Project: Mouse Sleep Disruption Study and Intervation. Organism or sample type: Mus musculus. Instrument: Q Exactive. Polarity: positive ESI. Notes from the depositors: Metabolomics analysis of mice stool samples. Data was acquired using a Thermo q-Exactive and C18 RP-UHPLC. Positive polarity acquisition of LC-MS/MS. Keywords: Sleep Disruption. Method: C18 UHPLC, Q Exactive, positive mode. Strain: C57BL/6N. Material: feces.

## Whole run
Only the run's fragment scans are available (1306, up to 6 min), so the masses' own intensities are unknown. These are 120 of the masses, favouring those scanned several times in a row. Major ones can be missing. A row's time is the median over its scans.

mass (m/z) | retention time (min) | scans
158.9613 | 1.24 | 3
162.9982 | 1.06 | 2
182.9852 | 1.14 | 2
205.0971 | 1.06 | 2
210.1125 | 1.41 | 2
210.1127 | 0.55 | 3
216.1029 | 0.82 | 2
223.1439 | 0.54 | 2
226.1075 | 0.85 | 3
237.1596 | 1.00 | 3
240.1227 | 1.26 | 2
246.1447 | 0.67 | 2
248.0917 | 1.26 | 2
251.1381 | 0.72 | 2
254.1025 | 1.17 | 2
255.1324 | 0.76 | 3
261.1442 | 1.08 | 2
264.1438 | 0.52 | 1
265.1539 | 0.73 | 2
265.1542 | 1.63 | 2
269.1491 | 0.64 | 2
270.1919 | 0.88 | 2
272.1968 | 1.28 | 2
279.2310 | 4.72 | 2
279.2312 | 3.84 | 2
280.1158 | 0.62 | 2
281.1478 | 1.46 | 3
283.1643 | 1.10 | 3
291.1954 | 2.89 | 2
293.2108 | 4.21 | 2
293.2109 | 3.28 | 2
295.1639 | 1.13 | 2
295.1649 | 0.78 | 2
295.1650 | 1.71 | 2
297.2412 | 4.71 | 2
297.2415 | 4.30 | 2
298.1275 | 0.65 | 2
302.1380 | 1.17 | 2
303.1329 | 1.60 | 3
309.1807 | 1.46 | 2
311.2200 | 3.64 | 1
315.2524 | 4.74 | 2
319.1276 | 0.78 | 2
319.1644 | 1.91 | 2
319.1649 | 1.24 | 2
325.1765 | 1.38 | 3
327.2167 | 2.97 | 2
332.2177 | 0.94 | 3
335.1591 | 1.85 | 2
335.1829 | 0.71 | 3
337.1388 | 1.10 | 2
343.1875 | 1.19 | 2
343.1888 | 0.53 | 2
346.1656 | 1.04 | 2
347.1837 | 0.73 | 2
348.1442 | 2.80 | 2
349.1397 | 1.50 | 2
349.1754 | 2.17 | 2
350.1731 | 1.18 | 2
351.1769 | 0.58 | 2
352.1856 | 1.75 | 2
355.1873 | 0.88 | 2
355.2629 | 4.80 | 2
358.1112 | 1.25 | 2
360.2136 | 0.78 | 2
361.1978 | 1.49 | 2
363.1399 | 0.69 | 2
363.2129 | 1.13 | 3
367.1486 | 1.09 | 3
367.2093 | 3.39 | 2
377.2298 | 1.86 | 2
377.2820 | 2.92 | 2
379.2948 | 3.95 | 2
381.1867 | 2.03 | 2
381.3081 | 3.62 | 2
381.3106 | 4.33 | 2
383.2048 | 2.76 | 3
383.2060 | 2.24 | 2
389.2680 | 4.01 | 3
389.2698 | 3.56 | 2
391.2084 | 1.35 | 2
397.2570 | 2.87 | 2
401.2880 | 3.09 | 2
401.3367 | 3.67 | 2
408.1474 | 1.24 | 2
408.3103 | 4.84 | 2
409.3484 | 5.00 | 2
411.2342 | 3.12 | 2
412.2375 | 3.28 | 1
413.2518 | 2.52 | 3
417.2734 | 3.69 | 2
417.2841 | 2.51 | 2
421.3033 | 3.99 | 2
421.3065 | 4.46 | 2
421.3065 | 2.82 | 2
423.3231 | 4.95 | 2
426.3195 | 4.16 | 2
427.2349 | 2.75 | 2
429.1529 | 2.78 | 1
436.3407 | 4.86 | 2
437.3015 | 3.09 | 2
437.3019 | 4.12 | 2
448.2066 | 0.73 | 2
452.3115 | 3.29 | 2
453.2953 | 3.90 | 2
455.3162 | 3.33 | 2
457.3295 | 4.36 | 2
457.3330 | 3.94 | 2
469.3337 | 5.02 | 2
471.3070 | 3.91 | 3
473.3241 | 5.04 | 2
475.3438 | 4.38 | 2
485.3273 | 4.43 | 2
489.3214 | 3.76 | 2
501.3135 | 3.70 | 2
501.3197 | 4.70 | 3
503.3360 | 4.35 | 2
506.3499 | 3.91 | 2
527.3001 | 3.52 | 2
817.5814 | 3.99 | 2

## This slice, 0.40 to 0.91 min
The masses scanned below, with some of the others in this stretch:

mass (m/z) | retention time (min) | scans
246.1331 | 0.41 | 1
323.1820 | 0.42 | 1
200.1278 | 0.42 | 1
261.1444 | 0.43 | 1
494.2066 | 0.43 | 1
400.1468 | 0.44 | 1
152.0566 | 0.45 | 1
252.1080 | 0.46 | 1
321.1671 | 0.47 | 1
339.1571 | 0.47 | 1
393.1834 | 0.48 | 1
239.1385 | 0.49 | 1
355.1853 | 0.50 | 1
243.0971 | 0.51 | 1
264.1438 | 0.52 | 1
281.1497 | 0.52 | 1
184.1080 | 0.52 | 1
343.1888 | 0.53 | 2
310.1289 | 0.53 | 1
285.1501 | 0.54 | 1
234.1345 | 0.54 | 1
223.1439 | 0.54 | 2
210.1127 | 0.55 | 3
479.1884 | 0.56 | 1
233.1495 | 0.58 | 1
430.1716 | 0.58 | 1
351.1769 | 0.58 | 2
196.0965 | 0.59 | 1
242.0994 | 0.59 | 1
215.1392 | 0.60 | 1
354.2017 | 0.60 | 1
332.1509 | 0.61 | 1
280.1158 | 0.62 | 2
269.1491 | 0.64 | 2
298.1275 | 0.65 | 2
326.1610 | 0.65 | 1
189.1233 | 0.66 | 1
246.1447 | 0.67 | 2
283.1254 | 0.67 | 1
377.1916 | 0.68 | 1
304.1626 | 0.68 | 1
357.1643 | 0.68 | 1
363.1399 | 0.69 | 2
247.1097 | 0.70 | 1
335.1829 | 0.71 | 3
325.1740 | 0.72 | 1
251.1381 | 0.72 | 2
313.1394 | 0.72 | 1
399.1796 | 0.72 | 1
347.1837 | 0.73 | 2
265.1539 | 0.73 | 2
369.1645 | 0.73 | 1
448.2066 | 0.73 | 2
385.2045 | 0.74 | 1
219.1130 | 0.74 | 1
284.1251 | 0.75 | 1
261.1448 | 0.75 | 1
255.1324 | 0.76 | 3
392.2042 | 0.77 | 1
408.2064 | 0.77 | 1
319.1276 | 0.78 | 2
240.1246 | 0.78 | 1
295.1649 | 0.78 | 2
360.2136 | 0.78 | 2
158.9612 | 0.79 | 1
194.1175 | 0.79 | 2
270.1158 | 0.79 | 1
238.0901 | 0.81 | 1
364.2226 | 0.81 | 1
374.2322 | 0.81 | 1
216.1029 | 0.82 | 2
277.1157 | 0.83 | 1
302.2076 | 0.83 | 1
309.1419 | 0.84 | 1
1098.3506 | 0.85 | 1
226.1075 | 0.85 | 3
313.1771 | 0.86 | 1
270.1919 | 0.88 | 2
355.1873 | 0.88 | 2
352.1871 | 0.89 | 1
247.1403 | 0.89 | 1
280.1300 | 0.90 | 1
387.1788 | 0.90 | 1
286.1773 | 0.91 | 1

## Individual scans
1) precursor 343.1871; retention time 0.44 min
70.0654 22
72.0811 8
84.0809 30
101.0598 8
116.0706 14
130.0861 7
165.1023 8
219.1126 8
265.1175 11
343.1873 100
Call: Low-mass fragments fit 116.0706 C5H10NO2+, 84.0809 C5H10N+, 72.0811 C4H10N+, 70.0654 C4H8N+. No confident formula. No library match.

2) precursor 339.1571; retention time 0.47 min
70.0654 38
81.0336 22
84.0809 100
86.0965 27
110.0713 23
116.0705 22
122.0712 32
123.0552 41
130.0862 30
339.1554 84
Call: Low-mass fragments fit 116.0705 C5H10NO2+, 86.0965 C5H12N+, 84.0809 C5H10N+, 70.0654 C4H8N+. No confident formula. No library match.

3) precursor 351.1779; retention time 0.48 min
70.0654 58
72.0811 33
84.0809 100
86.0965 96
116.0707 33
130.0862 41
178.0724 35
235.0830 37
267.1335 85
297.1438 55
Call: Ion formula probably C14H27N2O8+. This scan alone may not settle the call.
Annotated peaks:
  m/z 70.0654 C4H8N+
  m/z 72.0811 C4H10N+
  m/z 84.0809 C5H10N+
  m/z 86.0965 C5H12N+
  m/z 116.0707 C5H10NO2+
  m/z 235.0830 C12H13NO4+•
  m/z 267.1335 C13H19N2O4+
  m/z 297.1438 C14H21N2O5+ loss of 3 H2O

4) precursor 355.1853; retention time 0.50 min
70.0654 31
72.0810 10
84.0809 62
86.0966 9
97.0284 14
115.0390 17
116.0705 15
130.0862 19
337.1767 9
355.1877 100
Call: Precursor loses H2O to 337.1767. Formula candidates: C17H27N2O6+ 0.89. Top candidate: [M+H]+ of C17H26N2O6. If C17H27N2O6+: fragment formulas: 337.1767 C17H25N2O5+, 116.0705 C5H10NO2+, 115.0390 C5H7O3+, 97.0284 C5H5O2+, 86.0966 C5H12N+, 84.0809 C5H10N+, 72.0810 C4H10N+, 70.0654 C4H8N+. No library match.

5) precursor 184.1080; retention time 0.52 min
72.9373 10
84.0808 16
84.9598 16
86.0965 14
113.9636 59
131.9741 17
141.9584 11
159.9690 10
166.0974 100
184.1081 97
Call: Ion formula probably C8H14N3O2+.
Annotated peaks:
  m/z 84.0808 C5H10N+ loss of C3H4N2O2
  m/z 86.0965 C5H12N+ loss of C3H2N2O2
  m/z 166.0974 C8H12N3O+ loss of H2O
  m/z 184.1081 C8H14N3O2+ (precursor)

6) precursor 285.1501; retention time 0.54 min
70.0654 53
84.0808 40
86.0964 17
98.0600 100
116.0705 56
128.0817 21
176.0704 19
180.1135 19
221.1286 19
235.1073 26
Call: Low-mass fragments fit 84.0808 C5H10N+, 70.0654 C4H8N+. No confident formula. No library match.

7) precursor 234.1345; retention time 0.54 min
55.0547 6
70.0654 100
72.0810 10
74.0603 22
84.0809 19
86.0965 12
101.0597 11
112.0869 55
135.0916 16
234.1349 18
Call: Ion formula probably C10H20NO5+. This scan alone may not settle the call.
Annotated peaks:
  m/z 55.0547 C4H7+ loss of C6H13NO5
  m/z 70.0654 C4H8N+ loss of C6H12O5
  m/z 72.0810 C4H10N+ loss of C6H10O5
  m/z 74.0603 C3H8NO+ loss of C7H12O4
  m/z 84.0809 C5H10N+ loss of C5H10O5
  m/z 86.0965 C5H12N+ loss of C5H8O5
  m/z 101.0597 C5H9O2+ loss of C5H11NO3
  m/z 234.1349 C10H20NO5+ (precursor)

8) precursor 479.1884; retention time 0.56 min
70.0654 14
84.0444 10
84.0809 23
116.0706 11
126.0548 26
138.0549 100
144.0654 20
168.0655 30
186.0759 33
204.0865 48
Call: Likely (NAG)(NAM)-None, CC(=O)NC1C(OC2C(CO)OC(O)C(NC(C)=O)C2OC(C)C(=O)O)OC(CO)C(O)C1O or a close isomer (C19H32N2O13, [M+H-H2O]+).
Candidates, with the chance of each:
  (NAG)(NAM)-None, CC(=O)NC1C(OC2C(CO)OC(O)C(NC(C)=O)C2OC(C)C(=O)O)OC(CO)C(O)C1O as [M+H-H2O]+: 0.46
  (NAG)(anNAM)-None, CC(=O)NC1C(OC2C3COC(O3)C(NC(C)=O)C2OC(C)C(=O)O)OC(CO)C(O)C1O as [M+H]+: 0.07
  beta-MurNAc-(1->4)-GlcpNAc, CC(=O)NC1C(O)OC(CO)C(OC2OC(CO)C(O)C(OC(C)C(=O)O)C2NC(C)=O)C1O as [M+H-H2O]+: 0.07
  CC(=O)NC1C(OC(=O)C(C)OC2C(O)C(CO)OC(O)C2NC(C)=O)OC(CO)C(O)C1O as [M+H-H2O]+: 0.03
  not listed: 0.37
Annotated peaks:
  m/z 70.0654 C4H8N+
  m/z 84.0444 C4H6NO+
  m/z 84.0809 C5H10N+
  m/z 116.0706 C5H10NO2+
  m/z 126.0548 C6H8NO2+
  m/z 138.0549 C7H8NO2+
  m/z 144.0654 C6H10NO3+
  m/z 168.0655 C8H10NO3+
  m/z 186.0759 C8H12NO4+
  m/z 204.0865 C8H14NO5+

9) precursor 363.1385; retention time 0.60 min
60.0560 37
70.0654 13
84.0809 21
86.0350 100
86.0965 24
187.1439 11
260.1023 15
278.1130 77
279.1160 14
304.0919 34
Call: Low-mass fragments fit 86.0965 C5H12N+, 84.0809 C5H10N+, 70.0654 C4H8N+. No confident formula. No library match.

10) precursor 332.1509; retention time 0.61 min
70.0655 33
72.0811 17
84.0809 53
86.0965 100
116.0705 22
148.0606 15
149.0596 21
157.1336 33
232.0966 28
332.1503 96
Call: Ion formula probably C18H22NO5+. This scan alone may not settle the call.
Annotated peaks:
  m/z 70.0655 C4H8N+
  m/z 72.0811 C4H10N+
  m/z 84.0809 C5H10N+
  m/z 86.0965 C5H12N+
  m/z 116.0705 C5H10NO2+
  m/z 148.0606 C5H10NO4+ loss of C13H12O
  m/z 149.0596 C9H9O2+ loss of C9H13NO3
  m/z 232.0966 C13H14NO3+ loss of C5H8O2
  m/z 332.1503 C18H22NO5+ (precursor)

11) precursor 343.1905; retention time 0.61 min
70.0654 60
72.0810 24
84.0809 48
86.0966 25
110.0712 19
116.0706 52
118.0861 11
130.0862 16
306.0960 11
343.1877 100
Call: Low-mass fragments fit 118.0861 C5H12NO2+, 116.0706 C5H10NO2+, 86.0966 C5H12N+, 84.0809 C5H10N+, 72.0810 C4H10N+, 70.0654 C4H8N+. No confident formula. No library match.

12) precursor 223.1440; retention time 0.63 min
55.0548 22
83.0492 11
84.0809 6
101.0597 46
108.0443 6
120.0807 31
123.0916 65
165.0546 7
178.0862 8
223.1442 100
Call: Ion formula probably C12H19N2O2+.
Annotated peaks:
  m/z 55.0548 C4H7+ loss of C8H12N2O2
  m/z 83.0492 C5H7O+ loss of C7H12N2O
  m/z 84.0809 C5H10N+ loss of C7H9NO2
  m/z 101.0597 C5H9O2+ loss of C7H10N2
  m/z 108.0443 C6H6NO+ loss of C6H13NO
  m/z 120.0807 C8H10N+ loss of C4H9NO2
  m/z 123.0916 C7H11N2+ loss of C5H8O2
  m/z 178.0862 C10H12NO2+ loss of C2H7N
  m/z 223.1442 C12H19N2O2+ (precursor)

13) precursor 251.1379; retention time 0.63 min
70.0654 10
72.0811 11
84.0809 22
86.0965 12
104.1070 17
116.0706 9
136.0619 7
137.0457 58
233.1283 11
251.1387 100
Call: Ion formula probably C13H19N2O3+.
Annotated peaks:
  m/z 70.0654 C4H8N+ loss of C9H11NO3
  m/z 72.0811 C4H10N+ loss of C9H9NO3
  m/z 84.0809 C5H10N+ loss of C8H9NO3
  m/z 86.0965 C5H12N+ loss of C8H7NO3
  m/z 104.1070 C5H14NO+ loss of C8H5NO2
  m/z 116.0706 C5H10NO2+ loss of C8H9NO
  m/z 233.1283 C13H17N2O2+ loss of H2O
  m/z 251.1387 C13H19N2O3+ (precursor)

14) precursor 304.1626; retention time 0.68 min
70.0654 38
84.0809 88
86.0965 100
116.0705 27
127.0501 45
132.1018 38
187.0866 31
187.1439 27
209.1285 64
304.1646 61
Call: Low-mass fragments fit 127.0501 C5H7N2O2+, 116.0705 C5H10NO2+, 86.0965 C5H12N+, 84.0809 C5H10N+, 70.0654 C4H8N+. No confident formula. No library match.

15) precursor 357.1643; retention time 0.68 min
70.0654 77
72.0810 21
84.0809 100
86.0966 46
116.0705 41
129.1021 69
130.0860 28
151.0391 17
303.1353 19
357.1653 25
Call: Low-mass fragments fit 116.0705 C5H10NO2+, 86.0966 C5H12N+, 84.0809 C5H10N+, 72.0810 C4H10N+, 70.0654 C4H8N+. Formula candidates: C16H25N2O7+ 0.26. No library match.

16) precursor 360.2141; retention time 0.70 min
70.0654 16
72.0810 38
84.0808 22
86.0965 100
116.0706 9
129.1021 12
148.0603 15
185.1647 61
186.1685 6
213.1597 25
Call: [M+H]+ of C16H29N3O6; a weak lead is Leu-Val-Glu, CC(C)CC(N)C(=O)NC(C(=O)NC(CCC(=O)O)C(=O)O)C(C)C or something close to it. Likely class: Polypeptides.
Candidates for C16H29N3O6 [M+H]+, with the chance of each:
  Leu-Val-Glu, CC(C)CC(N)C(=O)NC(C(=O)NC(CCC(=O)O)C(=O)O)C(C)C: 0.08
  Val-Leu-Glu, CC(C)CC(NC(=O)C(N)C(C)C)C(=O)NC(CCC(=O)O)C(=O)O: 0.06
  not listed: 0.86
Annotated peaks:
  m/z 70.0654 C4H8N+
  m/z 72.0810 C4H10N+
  m/z 84.0808 C5H10N+
  m/z 86.0965 C5H12N+
  m/z 116.0706 C5H10NO2+
  m/z 129.1021 C6H13N2O+
  m/z 148.0603 C5H10NO4+
  m/z 185.1647 C10H21N2O+ loss of C6H9NO5
  m/z 213.1597 C11H21N2O2+ loss of C5H9NO4

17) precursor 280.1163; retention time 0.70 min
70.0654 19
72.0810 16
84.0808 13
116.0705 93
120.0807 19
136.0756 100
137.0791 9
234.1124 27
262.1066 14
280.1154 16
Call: Likely formula C14H17NO5 ([M+H]+, ion C14H18NO5+).
Annotated peaks:
  m/z 70.0654 C4H8N+
  m/z 72.0810 C4H10N+
  m/z 84.0808 C5H10N+ loss of C9H8O5
  m/z 116.0705 C5H10NO2+ loss of C9H8O3
  m/z 120.0807 C8H10N+ loss of C6H8O5
  m/z 136.0756 C8H10NO+ loss of C6H8O4
  m/z 234.1124 C13H16NO3+ loss of CH2O2
  m/z 262.1066 C14H16NO4+ loss of H2O
  m/z 280.1154 C14H18NO5+ (precursor)

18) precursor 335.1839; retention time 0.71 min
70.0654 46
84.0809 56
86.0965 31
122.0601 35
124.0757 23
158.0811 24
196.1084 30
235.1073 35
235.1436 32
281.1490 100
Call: Low-mass fragments fit 86.0965 C5H12N+, 84.0809 C5H10N+, 70.0654 C4H8N+. No confident formula. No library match.

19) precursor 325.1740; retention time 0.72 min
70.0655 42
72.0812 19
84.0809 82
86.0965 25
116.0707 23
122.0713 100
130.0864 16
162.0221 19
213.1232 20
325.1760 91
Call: Low-mass fragments fit 116.0707 C5H10NO2+, 86.0965 C5H12N+, 84.0809 C5H10N+, 72.0812 C4H10N+, 70.0655 C4H8N+. No confident formula. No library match.

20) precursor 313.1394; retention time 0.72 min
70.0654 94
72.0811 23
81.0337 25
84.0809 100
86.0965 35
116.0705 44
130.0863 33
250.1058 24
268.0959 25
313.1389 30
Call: Ion formula probably C14H21N2O6+.
Annotated peaks:
  m/z 70.0654 C4H8N+
  m/z 72.0811 C4H10N+
  m/z 81.0337 C5H5O+
  m/z 84.0809 C5H10N+
  m/z 86.0965 C5H12N+
  m/z 116.0705 C5H10NO2+ loss of C9H11NO4
  m/z 250.1058 C13H16NO4+ loss of CH5NO2
  m/z 313.1389 C14H21N2O6+ (precursor)

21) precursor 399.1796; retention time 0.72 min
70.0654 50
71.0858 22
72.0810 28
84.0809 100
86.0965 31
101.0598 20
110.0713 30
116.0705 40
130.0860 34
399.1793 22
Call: Low-mass fragments fit 116.0705 C5H10NO2+, 86.0965 C5H12N+, 84.0809 C5H10N+, 72.0810 C4H10N+, 71.0858 C5H11+, 70.0654 C4H8N+. No confident formula. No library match.

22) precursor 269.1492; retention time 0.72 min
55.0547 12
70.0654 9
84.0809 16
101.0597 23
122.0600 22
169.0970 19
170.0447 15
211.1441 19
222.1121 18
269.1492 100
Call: Formula candidates: C13H21N2O4+ 0.85. Top candidate: [M+H]+ of C13H20N2O4. If C13H21N2O4+: peaks explained: 222.1121 C12H16NO3+, 211.1441 C11H19N2O2+, 170.0447 C7H8NO4+, 169.0970 C8H13N2O2+, 122.0600 C7H8NO+, 101.0597 C5H9O2+, 84.0809 C5H10N+, 70.0654 C4H8N+, 55.0547 C4H7+. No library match.

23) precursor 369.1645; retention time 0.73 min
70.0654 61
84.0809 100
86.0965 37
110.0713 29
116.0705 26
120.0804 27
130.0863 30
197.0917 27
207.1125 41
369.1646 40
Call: Ion formula probably C17H25N2O7+. Another ion of the same compound would help confirm this.
Annotated peaks:
  m/z 70.0654 C4H8N+
  m/z 84.0809 C5H10N+
  m/z 86.0965 C5H12N+
  m/z 116.0705 C5H10NO2+
  m/z 120.0804 C8H10N+
  m/z 197.0917 C9H13N2O3+ loss of C8H12O4
  m/z 207.1125 C11H15N2O2+ loss of C6H10O5
  m/z 369.1646 C17H25N2O7+ (precursor)

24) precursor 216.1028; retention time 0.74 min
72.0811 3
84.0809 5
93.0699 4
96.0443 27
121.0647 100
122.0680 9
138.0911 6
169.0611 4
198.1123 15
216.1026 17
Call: Ion formula probably C13H14NO2+.
Annotated peaks:
  m/z 84.0809 C5H10N+ loss of C8H4O2
  m/z 96.0443 C5H6NO+ loss of C8H8O
  m/z 121.0647 C8H9O+ loss of C5H5NO
  m/z 216.1026 C13H14NO2+ (precursor)

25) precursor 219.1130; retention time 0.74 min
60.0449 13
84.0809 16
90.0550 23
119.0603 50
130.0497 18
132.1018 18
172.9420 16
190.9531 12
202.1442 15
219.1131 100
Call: Ion formula probably C12H15N2O2+. May be an in-source fragment.

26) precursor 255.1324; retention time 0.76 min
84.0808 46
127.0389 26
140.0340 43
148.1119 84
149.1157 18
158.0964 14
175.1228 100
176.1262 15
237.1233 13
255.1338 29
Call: [M+H]+ of C12H18N2O4; a weak lead is pyrraline, NC(CCCCn1c(C=O)ccc1CO)C(=O)O or something close to it. Likely class: Carboxylic acids and derivatives.
Candidates for C12H18N2O4 [M+H]+, with the chance of each:
  pyrraline, NC(CCCCn1c(C=O)ccc1CO)C(=O)O: 0.19
  not listed: 0.81
Annotated peaks:
  m/z 84.0808 C5H10N+ loss of C7H9NO4
  m/z 127.0389 C6H7O3+ loss of C6H12N2O
  m/z 140.0340 C6H6NO3+ loss of C6H13NO
  m/z 148.1119 C10H14N+ loss of C2H5NO4
  m/z 158.0964 C11H12N+
  m/z 175.1228 C11H15N2+ loss of CH4O4
  m/z 237.1233 C12H17N2O3+ loss of H2O
  m/z 255.1338 C12H19N2O4+ (precursor)

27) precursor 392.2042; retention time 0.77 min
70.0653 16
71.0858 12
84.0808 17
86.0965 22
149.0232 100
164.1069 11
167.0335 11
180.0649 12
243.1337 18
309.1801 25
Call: Low-mass fragments fit 86.0965 C5H12N+, 84.0808 C5H10N+, 71.0858 C5H11+, 70.0653 C4H8N+. No confident formula. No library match.

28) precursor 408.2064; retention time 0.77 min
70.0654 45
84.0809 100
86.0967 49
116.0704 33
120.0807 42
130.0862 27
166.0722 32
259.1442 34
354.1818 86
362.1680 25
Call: Low-mass fragments fit 120.0807 C8H10N+, 116.0704 C5H10NO2+, 86.0967 C5H12N+, 84.0809 C5H10N+, 70.0654 C4H8N+. No confident formula. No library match.

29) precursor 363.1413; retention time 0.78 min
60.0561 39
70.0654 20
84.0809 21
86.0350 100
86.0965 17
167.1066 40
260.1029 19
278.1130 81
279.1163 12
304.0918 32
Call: Low-mass fragments fit 86.0965 C5H12N+, 84.0809 C5H10N+, 70.0654 C4H8N+. No confident formula. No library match.

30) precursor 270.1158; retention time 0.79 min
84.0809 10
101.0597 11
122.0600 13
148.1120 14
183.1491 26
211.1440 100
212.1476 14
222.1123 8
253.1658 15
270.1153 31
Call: Low-mass fragments fit 148.1120 C10H14N+, 84.0809 C5H10N+. No confident formula. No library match.

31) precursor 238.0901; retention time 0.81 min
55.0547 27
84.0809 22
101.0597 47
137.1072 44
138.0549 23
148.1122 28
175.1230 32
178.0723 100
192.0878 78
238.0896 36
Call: Low-mass fragments fit 148.1122 C10H14N+, 84.0809 C5H10N+, 55.0547 C4H7+. No confident formula. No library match.

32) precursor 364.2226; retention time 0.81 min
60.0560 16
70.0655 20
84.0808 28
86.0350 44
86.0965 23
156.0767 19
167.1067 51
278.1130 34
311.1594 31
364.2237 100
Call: Formula candidates: C19H30N3O4+ 0.77. Top candidate: [M+H]+ of C19H29N3O4. If C19H30N3O4+: peaks explained: 278.1130 C13H16N3O4+, 167.1067 C10H15O2+, 156.0767 C6H10N3O2+, 86.0965 C5H12N+, 84.0808 C5H10N+, 70.0655 C4H8N+. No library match.

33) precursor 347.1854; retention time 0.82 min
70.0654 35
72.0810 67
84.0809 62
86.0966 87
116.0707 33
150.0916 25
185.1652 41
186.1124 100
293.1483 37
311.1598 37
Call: Low-mass fragments fit 150.0916 C9H12NO+, 116.0707 C5H10NO2+, 86.0966 C5H12N+, 84.0809 C5H10N+, 72.0810 C4H10N+, 70.0654 C4H8N+. No confident formula. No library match.

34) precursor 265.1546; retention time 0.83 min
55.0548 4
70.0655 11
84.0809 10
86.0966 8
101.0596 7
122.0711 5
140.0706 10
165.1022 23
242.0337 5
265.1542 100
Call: Likely formula C14H20N2O3 ([M+H]+, ion C14H21N2O3+).
Annotated peaks:
  m/z 55.0548 C4H7+
  m/z 70.0655 C4H8N+ loss of C10H13NO3
  m/z 84.0809 C5H10N+ loss of C9H11NO3
  m/z 86.0966 C5H12N+ loss of C9H9NO3
  m/z 101.0596 C5H9O2+ loss of C9H12N2O
  m/z 140.0706 C7H10NO2+ loss of C7H11NO
  m/z 165.1022 C9H13N2O+ loss of C5H8O2
  m/z 265.1542 C14H21N2O3+ (precursor)

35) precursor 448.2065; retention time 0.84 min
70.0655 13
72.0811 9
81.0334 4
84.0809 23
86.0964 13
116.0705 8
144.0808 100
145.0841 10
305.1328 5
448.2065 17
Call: Low-mass fragments fit 144.0808 C10H10N+, 116.0705 C5H10NO2+, 86.0964 C5H12N+, 84.0809 C5H10N+, 72.0811 C4H10N+, 70.0655 C4H8N+. Formula candidates: C22H30N3O7+ 0.20. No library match.

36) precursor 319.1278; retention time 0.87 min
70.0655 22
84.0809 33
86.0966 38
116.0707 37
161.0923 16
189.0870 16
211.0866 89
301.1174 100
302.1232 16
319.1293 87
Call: Likely metal adduct ion.

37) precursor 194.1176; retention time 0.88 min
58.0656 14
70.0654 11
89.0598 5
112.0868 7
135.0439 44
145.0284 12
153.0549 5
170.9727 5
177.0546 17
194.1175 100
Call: Ion formula probably C11H16NO2+.
Candidates for C11H16NO2 [M]+, with the chance of each:
  (4-carboxyphenyl)methyl-trimethylazanium, C[N+](C)(C)Cc1ccc(C(=O)O)cc1: 0.16
  not listed: 0.84
Annotated peaks:
  m/z 58.0656 C3H8N+ loss of C8H8O2
  m/z 70.0654 C4H8N+ loss of C7H8O2
  m/z 135.0439 C8H7O2+ loss of C3H9N
  m/z 194.1175 C11H16NO2+ (precursor)

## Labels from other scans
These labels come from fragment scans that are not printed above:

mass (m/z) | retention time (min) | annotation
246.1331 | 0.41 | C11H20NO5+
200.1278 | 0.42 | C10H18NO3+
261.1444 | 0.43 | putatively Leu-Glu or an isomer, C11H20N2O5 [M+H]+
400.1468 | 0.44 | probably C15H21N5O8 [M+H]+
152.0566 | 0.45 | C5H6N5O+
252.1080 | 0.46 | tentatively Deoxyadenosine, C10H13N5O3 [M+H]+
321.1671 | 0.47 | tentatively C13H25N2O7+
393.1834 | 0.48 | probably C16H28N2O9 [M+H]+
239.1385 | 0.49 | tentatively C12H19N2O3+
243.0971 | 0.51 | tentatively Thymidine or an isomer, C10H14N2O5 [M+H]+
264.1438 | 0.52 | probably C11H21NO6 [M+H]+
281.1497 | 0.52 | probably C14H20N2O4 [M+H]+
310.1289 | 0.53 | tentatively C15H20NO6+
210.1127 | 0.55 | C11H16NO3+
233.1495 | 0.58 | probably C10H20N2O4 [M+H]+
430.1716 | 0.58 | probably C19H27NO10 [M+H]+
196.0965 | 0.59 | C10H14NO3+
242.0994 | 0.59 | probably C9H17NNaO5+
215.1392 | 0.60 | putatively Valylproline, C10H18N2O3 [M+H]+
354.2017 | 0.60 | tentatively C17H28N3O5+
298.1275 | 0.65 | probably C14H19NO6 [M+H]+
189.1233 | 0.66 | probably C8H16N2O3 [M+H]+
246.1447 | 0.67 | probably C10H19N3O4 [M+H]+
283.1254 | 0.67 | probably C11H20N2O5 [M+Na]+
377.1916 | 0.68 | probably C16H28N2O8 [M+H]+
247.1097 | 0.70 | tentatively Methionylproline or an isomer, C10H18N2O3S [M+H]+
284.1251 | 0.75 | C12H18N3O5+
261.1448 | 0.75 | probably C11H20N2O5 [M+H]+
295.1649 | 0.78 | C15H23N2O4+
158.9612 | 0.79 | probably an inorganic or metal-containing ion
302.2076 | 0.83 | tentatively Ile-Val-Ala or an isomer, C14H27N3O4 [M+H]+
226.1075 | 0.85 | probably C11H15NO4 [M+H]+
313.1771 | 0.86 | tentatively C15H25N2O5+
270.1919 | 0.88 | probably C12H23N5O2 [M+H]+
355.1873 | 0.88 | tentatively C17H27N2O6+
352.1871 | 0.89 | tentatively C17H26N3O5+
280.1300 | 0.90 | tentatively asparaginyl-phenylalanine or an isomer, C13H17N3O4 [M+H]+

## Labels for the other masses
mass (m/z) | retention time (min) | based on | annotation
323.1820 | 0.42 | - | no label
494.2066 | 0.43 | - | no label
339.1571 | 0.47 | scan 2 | no label
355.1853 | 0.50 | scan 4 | no label
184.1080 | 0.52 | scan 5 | tentatively C8H14N3O2+
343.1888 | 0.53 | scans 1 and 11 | no label
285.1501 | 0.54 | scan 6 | no label
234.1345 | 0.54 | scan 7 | tentatively C10H20NO5+
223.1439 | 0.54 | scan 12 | tentatively C12H19N2O2+
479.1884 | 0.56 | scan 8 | likely (NAG)(NAM)-None or an isomer, C19H32N2O13 [M+H-H2O]+
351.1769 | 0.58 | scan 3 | tentatively C14H27N2O8+
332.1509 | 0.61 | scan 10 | tentatively C18H22NO5+
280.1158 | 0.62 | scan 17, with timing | probably [M+H-H2O]+ of the molecule that gives 298.1275 (C14H19NO6)
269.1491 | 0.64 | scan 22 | no label
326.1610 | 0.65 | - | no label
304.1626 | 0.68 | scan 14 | no label
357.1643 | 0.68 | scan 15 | no label
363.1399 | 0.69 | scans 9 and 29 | no label
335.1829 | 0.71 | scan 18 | no label
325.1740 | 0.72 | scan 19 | no label
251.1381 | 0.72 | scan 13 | tentatively C13H19N2O3+
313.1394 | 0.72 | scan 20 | tentatively C14H21N2O6+
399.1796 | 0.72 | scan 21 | no label
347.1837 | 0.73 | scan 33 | no label
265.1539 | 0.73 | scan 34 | probably C14H20N2O3 [M+H]+
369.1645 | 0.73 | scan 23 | tentatively C17H25N2O7+
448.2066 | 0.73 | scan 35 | no label
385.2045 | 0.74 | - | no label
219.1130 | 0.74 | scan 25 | tentatively C12H15N2O2+
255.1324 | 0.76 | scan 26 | tentatively pyrraline or an isomer, C12H18N2O4 [M+H]+
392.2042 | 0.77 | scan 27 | no label
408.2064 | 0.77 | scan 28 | no label
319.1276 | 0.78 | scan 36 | probably a metal adduct ion
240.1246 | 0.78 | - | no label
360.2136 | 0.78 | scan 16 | tentatively Leu-Val-Glu or an isomer, C16H29N3O6 [M+H]+
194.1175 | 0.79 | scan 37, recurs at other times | tentatively C11H16NO2+ (perhaps background, or a peak's tail)
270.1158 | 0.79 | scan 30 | no label
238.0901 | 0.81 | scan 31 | no label
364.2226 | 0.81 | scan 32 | no label
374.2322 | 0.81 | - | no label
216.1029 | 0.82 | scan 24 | tentatively C13H14NO2+
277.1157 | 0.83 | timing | probably [M+Na]+ of the molecule that gives 255.1324 (tentatively pyrraline or an isomer)
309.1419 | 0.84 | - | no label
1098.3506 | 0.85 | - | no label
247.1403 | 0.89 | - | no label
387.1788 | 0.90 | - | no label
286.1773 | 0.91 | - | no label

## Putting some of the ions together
- At 0.65 min, 2 masses probably come from one molecule, C14H19NO6: 298.1275 [M+H]+ and 280.1158 [M+H-H2O]+.
- At 0.76 min, 2 masses probably come from one molecule, tentatively pyrraline or an isomer (C12H18N2O4): 255.1324 [M+H]+ and 277.1157 [M+Na]+.